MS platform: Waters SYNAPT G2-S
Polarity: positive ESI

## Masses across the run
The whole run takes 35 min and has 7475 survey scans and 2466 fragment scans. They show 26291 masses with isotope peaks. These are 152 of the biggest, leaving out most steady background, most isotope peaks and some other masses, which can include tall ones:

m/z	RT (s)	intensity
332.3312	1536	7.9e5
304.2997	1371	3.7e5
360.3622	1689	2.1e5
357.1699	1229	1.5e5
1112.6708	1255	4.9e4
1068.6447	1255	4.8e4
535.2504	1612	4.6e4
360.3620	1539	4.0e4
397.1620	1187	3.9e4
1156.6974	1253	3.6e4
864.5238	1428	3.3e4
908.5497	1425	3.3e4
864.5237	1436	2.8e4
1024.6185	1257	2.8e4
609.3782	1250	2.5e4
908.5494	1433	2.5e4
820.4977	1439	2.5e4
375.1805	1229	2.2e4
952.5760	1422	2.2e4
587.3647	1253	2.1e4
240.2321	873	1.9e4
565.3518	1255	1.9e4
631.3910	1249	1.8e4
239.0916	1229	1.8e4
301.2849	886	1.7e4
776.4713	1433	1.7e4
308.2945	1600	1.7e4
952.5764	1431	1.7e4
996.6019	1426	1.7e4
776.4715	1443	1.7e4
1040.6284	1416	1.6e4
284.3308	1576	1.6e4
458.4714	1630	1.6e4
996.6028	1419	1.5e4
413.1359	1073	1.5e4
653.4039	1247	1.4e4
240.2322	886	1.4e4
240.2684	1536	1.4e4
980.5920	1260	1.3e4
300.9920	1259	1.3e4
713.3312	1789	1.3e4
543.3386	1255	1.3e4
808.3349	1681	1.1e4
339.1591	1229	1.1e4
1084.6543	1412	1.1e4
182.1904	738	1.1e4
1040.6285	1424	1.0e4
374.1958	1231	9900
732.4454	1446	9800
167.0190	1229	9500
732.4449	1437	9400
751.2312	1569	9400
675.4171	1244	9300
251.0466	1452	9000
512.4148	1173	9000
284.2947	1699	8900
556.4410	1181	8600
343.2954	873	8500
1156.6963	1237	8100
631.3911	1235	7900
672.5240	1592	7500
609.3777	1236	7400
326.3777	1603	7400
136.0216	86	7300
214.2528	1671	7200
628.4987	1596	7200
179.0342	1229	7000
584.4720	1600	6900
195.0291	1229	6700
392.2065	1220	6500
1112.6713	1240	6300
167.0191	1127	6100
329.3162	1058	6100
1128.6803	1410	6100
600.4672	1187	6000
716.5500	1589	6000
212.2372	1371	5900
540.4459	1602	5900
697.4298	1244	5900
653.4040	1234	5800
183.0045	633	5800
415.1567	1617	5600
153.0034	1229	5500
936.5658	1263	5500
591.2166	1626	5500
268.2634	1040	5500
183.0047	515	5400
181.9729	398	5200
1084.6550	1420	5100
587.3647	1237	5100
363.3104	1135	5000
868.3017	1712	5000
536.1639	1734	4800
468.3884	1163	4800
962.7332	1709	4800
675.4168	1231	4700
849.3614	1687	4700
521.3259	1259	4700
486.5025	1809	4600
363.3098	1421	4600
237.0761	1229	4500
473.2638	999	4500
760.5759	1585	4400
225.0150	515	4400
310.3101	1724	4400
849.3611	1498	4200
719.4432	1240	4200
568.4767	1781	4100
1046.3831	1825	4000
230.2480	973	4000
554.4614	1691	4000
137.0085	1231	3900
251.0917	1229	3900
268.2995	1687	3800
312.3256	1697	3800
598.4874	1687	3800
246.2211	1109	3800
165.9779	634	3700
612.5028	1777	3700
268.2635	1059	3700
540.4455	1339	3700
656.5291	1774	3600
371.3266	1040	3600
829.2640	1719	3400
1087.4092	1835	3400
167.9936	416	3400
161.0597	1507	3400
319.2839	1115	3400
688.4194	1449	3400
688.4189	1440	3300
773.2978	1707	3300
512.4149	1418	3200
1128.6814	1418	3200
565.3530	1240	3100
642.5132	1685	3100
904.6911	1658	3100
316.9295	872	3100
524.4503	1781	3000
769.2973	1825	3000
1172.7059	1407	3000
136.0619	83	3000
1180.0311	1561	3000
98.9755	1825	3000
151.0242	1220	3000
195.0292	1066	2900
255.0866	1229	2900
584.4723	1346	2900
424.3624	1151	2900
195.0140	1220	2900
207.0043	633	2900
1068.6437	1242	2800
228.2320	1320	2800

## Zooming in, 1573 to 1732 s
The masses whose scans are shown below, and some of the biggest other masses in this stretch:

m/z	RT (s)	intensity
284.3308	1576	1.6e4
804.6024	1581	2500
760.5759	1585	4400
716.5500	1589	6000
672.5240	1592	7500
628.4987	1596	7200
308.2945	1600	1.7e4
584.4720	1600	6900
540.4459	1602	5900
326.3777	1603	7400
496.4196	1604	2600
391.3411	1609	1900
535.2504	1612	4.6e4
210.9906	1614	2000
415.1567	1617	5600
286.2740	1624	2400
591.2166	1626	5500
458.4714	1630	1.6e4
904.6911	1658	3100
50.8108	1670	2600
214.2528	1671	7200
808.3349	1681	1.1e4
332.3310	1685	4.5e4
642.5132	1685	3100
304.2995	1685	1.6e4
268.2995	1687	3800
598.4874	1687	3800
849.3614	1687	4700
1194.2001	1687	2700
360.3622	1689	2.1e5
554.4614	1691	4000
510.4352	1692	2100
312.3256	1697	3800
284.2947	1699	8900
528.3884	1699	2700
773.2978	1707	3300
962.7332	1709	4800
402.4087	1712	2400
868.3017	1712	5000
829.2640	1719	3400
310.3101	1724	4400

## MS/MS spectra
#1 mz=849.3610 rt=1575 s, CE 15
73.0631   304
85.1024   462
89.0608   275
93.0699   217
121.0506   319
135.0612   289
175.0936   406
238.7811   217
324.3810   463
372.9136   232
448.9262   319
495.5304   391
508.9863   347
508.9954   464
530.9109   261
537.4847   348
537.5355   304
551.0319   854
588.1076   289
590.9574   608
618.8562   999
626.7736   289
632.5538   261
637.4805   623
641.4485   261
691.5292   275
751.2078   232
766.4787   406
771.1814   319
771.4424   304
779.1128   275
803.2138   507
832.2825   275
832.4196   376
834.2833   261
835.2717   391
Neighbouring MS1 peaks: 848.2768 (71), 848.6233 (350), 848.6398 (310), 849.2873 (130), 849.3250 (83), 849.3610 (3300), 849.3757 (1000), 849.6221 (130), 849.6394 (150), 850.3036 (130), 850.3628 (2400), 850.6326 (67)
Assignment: Formula: undetermined. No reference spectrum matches.

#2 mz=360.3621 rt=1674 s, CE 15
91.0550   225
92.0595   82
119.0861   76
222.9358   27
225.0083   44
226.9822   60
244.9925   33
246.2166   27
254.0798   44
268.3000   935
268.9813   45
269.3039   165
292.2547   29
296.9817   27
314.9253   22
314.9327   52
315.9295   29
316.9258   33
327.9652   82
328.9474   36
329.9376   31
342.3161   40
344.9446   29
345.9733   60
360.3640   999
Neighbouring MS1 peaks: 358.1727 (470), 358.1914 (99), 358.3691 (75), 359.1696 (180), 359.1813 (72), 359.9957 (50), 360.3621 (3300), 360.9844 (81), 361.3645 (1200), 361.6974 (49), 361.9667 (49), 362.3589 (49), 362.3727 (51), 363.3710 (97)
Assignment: Tentatively Cetalkonium, CCCCCCCCCCCCCCCC[N+](C)(C)Cc1ccccc1 or a related isomer (C25H46N, [M]+). Confidence 0.51. Likely class: Benzene and substituted derivatives. A better scan would help confirm this.
Peak assignments:
  91.0550 C7H7+
  119.0861 C9H11+
  268.3000 C18H38N+
  360.3640 precursor

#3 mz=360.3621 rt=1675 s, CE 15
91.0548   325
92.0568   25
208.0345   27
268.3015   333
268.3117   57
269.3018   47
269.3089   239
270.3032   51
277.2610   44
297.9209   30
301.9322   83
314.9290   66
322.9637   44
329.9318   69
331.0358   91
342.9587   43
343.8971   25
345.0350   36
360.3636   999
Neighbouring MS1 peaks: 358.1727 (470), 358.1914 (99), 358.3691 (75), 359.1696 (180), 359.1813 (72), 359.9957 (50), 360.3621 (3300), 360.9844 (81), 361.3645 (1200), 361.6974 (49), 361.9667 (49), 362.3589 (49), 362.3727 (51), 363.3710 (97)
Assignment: Tentatively Cetalkonium, CCCCCCCCCCCCCCCC[N+](C)(C)Cc1ccccc1 or a related isomer (C25H46N, [M]+). Confidence 0.54.
Peak assignments:
  91.0548 C7H7+
  268.3015 C18H38N+
  360.3636 precursor

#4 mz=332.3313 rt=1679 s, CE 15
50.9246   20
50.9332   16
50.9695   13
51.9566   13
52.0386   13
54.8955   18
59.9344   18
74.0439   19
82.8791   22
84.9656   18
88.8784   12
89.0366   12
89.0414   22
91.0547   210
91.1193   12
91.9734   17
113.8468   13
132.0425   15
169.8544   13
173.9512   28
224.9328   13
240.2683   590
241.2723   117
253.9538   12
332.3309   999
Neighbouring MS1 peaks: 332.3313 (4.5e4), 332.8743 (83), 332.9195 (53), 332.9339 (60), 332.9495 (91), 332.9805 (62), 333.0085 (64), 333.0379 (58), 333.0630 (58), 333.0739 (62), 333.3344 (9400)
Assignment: Ranked ion formulas (unconfirmed): C23H42N+ 0.32. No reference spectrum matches.

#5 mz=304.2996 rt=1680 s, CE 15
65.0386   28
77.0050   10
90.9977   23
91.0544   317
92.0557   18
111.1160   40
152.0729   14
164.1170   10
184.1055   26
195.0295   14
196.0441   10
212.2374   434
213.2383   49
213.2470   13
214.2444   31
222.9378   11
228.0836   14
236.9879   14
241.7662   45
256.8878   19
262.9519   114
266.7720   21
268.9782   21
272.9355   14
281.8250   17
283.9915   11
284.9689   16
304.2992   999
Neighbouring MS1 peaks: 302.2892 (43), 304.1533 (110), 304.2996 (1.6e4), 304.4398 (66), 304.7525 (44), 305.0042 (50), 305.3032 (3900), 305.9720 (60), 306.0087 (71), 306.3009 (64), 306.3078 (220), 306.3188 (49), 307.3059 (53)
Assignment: Ranked ion formulas (unconfirmed): C21H38N+ 0.34. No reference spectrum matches.

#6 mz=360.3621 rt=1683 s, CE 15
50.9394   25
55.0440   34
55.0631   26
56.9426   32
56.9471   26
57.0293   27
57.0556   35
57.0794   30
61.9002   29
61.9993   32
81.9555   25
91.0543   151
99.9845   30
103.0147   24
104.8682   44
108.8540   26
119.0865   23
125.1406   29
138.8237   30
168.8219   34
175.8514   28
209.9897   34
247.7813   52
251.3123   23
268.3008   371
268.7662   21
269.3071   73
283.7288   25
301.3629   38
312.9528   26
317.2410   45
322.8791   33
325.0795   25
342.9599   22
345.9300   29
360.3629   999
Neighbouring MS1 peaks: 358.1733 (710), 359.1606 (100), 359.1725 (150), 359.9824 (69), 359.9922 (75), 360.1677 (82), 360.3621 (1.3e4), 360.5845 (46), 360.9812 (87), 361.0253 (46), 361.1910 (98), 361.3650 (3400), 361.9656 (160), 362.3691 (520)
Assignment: Tentatively Cetalkonium, CCCCCCCCCCCCCCCC[N+](C)(C)Cc1ccccc1 or a related isomer (C25H46N, [M]+). Confidence 0.62. Likely class: Benzene and substituted derivatives.
Peak assignments:
  91.0543 C7H7+
  119.0865 C9H11+
  268.3008 C18H38N+
  360.3629 precursor

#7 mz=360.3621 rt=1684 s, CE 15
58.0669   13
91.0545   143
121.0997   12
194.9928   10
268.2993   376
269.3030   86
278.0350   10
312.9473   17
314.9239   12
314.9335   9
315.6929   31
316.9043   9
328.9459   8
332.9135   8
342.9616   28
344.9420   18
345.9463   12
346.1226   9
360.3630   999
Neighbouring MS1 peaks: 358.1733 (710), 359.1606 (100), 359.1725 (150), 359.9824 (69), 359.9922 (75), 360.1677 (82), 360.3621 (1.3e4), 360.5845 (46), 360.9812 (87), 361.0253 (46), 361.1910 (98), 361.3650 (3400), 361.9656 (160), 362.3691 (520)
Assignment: Tentatively Cetalkonium, CCCCCCCCCCCCCCCC[N+](C)(C)Cc1ccccc1 or a related isomer (C25H46N, [M]+). Confidence 0.58. Likely class: Benzene and substituted derivatives. A better scan would help confirm this.
Peak assignments:
  91.0545 C7H7+
  268.2993 C18H38N+
  360.3630 precursor

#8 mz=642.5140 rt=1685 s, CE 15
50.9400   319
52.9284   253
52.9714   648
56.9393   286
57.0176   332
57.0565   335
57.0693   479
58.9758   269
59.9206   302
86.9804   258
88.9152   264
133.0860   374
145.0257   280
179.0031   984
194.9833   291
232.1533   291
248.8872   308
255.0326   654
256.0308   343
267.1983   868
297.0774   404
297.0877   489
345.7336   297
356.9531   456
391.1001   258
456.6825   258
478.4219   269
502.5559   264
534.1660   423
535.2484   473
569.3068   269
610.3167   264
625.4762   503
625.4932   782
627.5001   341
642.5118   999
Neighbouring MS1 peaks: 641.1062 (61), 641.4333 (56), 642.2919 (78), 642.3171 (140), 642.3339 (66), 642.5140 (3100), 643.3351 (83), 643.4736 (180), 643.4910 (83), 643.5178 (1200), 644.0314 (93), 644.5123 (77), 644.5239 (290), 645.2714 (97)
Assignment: Formula: undetermined. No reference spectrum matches.

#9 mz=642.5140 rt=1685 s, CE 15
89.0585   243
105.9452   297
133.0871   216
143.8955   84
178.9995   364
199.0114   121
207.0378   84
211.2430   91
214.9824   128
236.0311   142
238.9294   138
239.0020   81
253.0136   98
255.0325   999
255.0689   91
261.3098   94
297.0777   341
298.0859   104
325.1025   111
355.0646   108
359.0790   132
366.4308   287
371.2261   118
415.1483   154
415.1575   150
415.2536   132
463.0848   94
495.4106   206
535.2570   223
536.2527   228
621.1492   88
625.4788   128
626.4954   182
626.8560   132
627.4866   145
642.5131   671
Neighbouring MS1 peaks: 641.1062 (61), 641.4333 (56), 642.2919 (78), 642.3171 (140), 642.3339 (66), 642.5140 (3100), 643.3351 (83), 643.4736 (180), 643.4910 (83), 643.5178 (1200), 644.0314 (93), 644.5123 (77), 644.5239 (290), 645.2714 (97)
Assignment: Formula: undetermined. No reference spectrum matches.

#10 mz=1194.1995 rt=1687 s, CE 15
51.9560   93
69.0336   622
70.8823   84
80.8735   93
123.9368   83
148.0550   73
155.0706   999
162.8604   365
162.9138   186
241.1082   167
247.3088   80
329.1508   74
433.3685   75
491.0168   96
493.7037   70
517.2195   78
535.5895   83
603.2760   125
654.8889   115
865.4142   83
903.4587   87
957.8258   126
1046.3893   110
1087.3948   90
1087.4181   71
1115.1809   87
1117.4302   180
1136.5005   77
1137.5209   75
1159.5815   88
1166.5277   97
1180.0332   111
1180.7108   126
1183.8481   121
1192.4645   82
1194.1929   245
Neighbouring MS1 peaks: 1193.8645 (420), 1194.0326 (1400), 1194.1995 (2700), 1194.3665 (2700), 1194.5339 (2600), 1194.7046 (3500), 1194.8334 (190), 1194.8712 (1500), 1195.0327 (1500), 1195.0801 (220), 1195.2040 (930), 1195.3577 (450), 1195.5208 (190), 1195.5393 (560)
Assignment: Reads as multiply charged ion. Another ion of the same compound would help confirm this. Confidence 0.90. The spectrum may be mixed.

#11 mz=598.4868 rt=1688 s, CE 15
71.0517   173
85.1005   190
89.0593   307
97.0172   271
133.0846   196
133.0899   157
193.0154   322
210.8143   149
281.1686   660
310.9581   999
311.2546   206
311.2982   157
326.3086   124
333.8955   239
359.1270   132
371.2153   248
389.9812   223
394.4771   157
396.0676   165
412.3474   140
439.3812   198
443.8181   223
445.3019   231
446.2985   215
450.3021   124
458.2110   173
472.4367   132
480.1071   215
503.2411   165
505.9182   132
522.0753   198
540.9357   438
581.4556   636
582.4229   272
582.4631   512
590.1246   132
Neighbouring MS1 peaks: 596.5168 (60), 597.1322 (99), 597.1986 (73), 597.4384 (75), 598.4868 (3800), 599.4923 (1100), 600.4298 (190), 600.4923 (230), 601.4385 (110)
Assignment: Neutral losses: NH3 to 581.4556. Formula: undetermined. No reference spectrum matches.

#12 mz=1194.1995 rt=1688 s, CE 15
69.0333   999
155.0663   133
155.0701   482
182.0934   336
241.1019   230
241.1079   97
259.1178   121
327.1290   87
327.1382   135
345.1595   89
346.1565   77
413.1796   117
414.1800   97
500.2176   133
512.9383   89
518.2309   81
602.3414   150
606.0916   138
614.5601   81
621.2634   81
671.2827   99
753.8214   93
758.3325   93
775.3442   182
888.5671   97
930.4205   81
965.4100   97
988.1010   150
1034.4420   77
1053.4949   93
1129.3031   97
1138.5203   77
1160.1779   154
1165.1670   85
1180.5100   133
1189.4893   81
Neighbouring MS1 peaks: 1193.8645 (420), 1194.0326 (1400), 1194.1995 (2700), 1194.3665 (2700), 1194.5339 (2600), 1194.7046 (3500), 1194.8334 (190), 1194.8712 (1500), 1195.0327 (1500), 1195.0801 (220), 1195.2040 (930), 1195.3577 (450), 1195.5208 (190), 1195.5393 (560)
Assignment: Reads as multiply charged ion. Another ion of the same compound would help confirm this. Confidence 0.90. The spectrum may be mixed.

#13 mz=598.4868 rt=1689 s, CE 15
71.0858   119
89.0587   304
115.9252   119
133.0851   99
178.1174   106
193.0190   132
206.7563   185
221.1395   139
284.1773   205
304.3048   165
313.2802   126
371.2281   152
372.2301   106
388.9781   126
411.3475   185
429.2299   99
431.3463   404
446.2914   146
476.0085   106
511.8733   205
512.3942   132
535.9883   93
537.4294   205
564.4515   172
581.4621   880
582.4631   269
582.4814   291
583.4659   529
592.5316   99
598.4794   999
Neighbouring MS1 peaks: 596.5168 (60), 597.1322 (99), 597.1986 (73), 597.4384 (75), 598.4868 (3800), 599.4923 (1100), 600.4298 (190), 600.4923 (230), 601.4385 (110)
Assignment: Neutral losses: NH3 to 581.4621. Formula: undetermined. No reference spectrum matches.

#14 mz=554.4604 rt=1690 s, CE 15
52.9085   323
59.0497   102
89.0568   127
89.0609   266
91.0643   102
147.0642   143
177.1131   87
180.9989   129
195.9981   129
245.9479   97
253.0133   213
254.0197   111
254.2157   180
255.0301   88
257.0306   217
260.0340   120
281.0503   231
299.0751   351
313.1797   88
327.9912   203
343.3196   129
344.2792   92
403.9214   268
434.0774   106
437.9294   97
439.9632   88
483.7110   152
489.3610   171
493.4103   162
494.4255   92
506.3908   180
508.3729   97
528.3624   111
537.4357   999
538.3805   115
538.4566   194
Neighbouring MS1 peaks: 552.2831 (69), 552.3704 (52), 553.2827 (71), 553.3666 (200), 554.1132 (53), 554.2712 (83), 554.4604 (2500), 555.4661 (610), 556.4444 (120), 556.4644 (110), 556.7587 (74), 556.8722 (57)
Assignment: Neutral losses: NH3 to 537.4357. Formula: undetermined. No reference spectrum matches.

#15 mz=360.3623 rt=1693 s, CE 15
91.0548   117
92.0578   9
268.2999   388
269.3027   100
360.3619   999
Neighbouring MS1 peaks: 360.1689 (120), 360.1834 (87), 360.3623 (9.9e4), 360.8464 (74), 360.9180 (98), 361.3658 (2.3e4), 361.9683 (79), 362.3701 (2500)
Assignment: Tentatively Cetalkonium, CCCCCCCCCCCCCCCC[N+](C)(C)Cc1ccccc1 or a related isomer (C25H46N, [M]+). Confidence 0.58. Likely class: Benzene and substituted derivatives. A better scan would help confirm this.
Peak assignments:
  91.0548 C7H7+
  268.2999 C18H38N+
  360.3619 precursor

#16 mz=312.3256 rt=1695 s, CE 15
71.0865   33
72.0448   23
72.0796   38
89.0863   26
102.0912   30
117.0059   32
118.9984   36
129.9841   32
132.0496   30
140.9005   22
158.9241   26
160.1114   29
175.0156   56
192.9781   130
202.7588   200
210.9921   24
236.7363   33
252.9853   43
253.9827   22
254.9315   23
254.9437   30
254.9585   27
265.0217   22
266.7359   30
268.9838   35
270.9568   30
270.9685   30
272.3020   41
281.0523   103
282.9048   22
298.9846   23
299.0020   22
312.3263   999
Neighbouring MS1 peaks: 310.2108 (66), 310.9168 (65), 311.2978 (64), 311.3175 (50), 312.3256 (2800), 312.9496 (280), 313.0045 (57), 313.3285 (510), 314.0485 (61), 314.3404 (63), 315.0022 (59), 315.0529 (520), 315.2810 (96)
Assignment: Formula: undetermined. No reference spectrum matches.

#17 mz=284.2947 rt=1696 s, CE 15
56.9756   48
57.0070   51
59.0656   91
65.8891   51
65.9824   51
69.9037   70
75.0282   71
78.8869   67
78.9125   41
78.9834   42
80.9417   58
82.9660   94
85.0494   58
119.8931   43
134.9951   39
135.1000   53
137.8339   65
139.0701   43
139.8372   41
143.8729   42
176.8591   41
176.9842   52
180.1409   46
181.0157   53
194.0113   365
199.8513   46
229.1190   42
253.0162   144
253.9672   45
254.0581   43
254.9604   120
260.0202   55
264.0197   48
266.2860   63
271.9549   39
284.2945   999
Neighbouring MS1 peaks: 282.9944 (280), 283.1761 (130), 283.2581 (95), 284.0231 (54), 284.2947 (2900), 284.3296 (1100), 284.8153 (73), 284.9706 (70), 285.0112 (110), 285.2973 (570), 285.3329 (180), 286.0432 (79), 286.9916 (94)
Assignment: Best ion formula, uncertain: C18H38NO+.

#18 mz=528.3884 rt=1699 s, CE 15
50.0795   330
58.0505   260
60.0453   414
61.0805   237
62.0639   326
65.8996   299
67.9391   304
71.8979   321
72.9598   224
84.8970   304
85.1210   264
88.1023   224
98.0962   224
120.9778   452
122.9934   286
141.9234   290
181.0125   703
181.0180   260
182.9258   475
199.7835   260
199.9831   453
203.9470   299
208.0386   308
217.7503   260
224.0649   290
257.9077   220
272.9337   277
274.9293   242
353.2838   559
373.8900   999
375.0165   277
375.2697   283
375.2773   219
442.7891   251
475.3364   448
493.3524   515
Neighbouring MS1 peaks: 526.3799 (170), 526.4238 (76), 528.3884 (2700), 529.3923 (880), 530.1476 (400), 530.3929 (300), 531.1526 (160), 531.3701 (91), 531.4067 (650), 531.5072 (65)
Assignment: Neutral losses: H2O + NH3 to 493.3524. Formula: undetermined. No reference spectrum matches.

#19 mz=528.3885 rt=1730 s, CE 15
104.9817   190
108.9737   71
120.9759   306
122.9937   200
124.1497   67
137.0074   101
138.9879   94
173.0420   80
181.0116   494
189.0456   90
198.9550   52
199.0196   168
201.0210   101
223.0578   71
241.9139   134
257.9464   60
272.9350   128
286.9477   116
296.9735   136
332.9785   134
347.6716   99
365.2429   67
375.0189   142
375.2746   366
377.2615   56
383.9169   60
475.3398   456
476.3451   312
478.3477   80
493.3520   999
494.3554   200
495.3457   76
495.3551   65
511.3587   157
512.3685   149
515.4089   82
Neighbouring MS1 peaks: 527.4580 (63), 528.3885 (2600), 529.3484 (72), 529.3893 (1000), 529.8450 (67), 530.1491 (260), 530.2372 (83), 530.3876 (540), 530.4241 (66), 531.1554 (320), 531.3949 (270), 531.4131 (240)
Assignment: Neutral losses: NH3 to 511.3587, H2O + NH3 to 493.3520. Formula: undetermined. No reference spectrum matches.

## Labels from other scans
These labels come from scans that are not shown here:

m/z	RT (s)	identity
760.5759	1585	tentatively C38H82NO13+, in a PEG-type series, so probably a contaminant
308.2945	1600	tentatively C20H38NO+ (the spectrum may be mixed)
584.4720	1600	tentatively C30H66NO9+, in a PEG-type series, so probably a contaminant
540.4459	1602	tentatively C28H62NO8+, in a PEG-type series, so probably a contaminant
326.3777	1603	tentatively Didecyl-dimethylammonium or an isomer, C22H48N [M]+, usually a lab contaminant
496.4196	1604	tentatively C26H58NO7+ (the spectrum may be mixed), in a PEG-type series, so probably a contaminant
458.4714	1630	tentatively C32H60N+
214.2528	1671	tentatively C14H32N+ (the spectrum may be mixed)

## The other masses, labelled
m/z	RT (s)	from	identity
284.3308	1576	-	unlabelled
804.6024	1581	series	likely an ethoxylated polymer, in a series 44.026 Da apart in neutral mass
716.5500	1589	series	likely an ethoxylated polymer, in a series 44.026 Da apart in neutral mass
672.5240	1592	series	likely an ethoxylated polymer, in a series 44.026 Da apart in neutral mass
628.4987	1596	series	likely an ethoxylated polymer, in a series 44.026 Da apart in neutral mass
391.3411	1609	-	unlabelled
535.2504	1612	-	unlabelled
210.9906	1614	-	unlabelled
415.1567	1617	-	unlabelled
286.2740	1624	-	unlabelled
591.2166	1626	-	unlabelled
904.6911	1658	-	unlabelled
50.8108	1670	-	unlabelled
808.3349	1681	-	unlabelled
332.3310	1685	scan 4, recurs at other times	unlabelled (perhaps background, or a peak's tail)
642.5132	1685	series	likely an ethoxylated polymer, in a series 44.026 Da apart in neutral mass
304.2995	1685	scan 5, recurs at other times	unlabelled (perhaps background, or a peak's tail)
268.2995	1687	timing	probably an in-source fragment of the molecule that gives 360.3622 (tentatively Cetalkonium or an isomer), usually a lab contaminant
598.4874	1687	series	likely an ethoxylated polymer, in a series 44.026 Da apart in neutral mass
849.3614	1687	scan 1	unlabelled
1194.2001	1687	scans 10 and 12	probably a multiply charged ion
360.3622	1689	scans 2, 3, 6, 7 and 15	tentatively Cetalkonium or an isomer, C25H46N [M]+, usually a lab contaminant
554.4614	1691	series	likely an ethoxylated polymer, in a series 44.026 Da apart in neutral mass
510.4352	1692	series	likely an ethoxylated polymer, in a series 44.026 Da apart in neutral mass
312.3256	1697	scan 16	unlabelled
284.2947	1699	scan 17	tentatively C18H38NO+
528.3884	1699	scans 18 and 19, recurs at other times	unlabelled (perhaps background, or a peak's tail)
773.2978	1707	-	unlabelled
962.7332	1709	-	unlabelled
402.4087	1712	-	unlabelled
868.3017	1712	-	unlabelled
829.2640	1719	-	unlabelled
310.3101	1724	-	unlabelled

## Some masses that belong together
- At 1689 s, 2 masses probably come from one molecule, tentatively Cetalkonium or an isomer (C25H46N), usually a lab contaminant: 360.3622 [M]+ and 268.2995 fragment.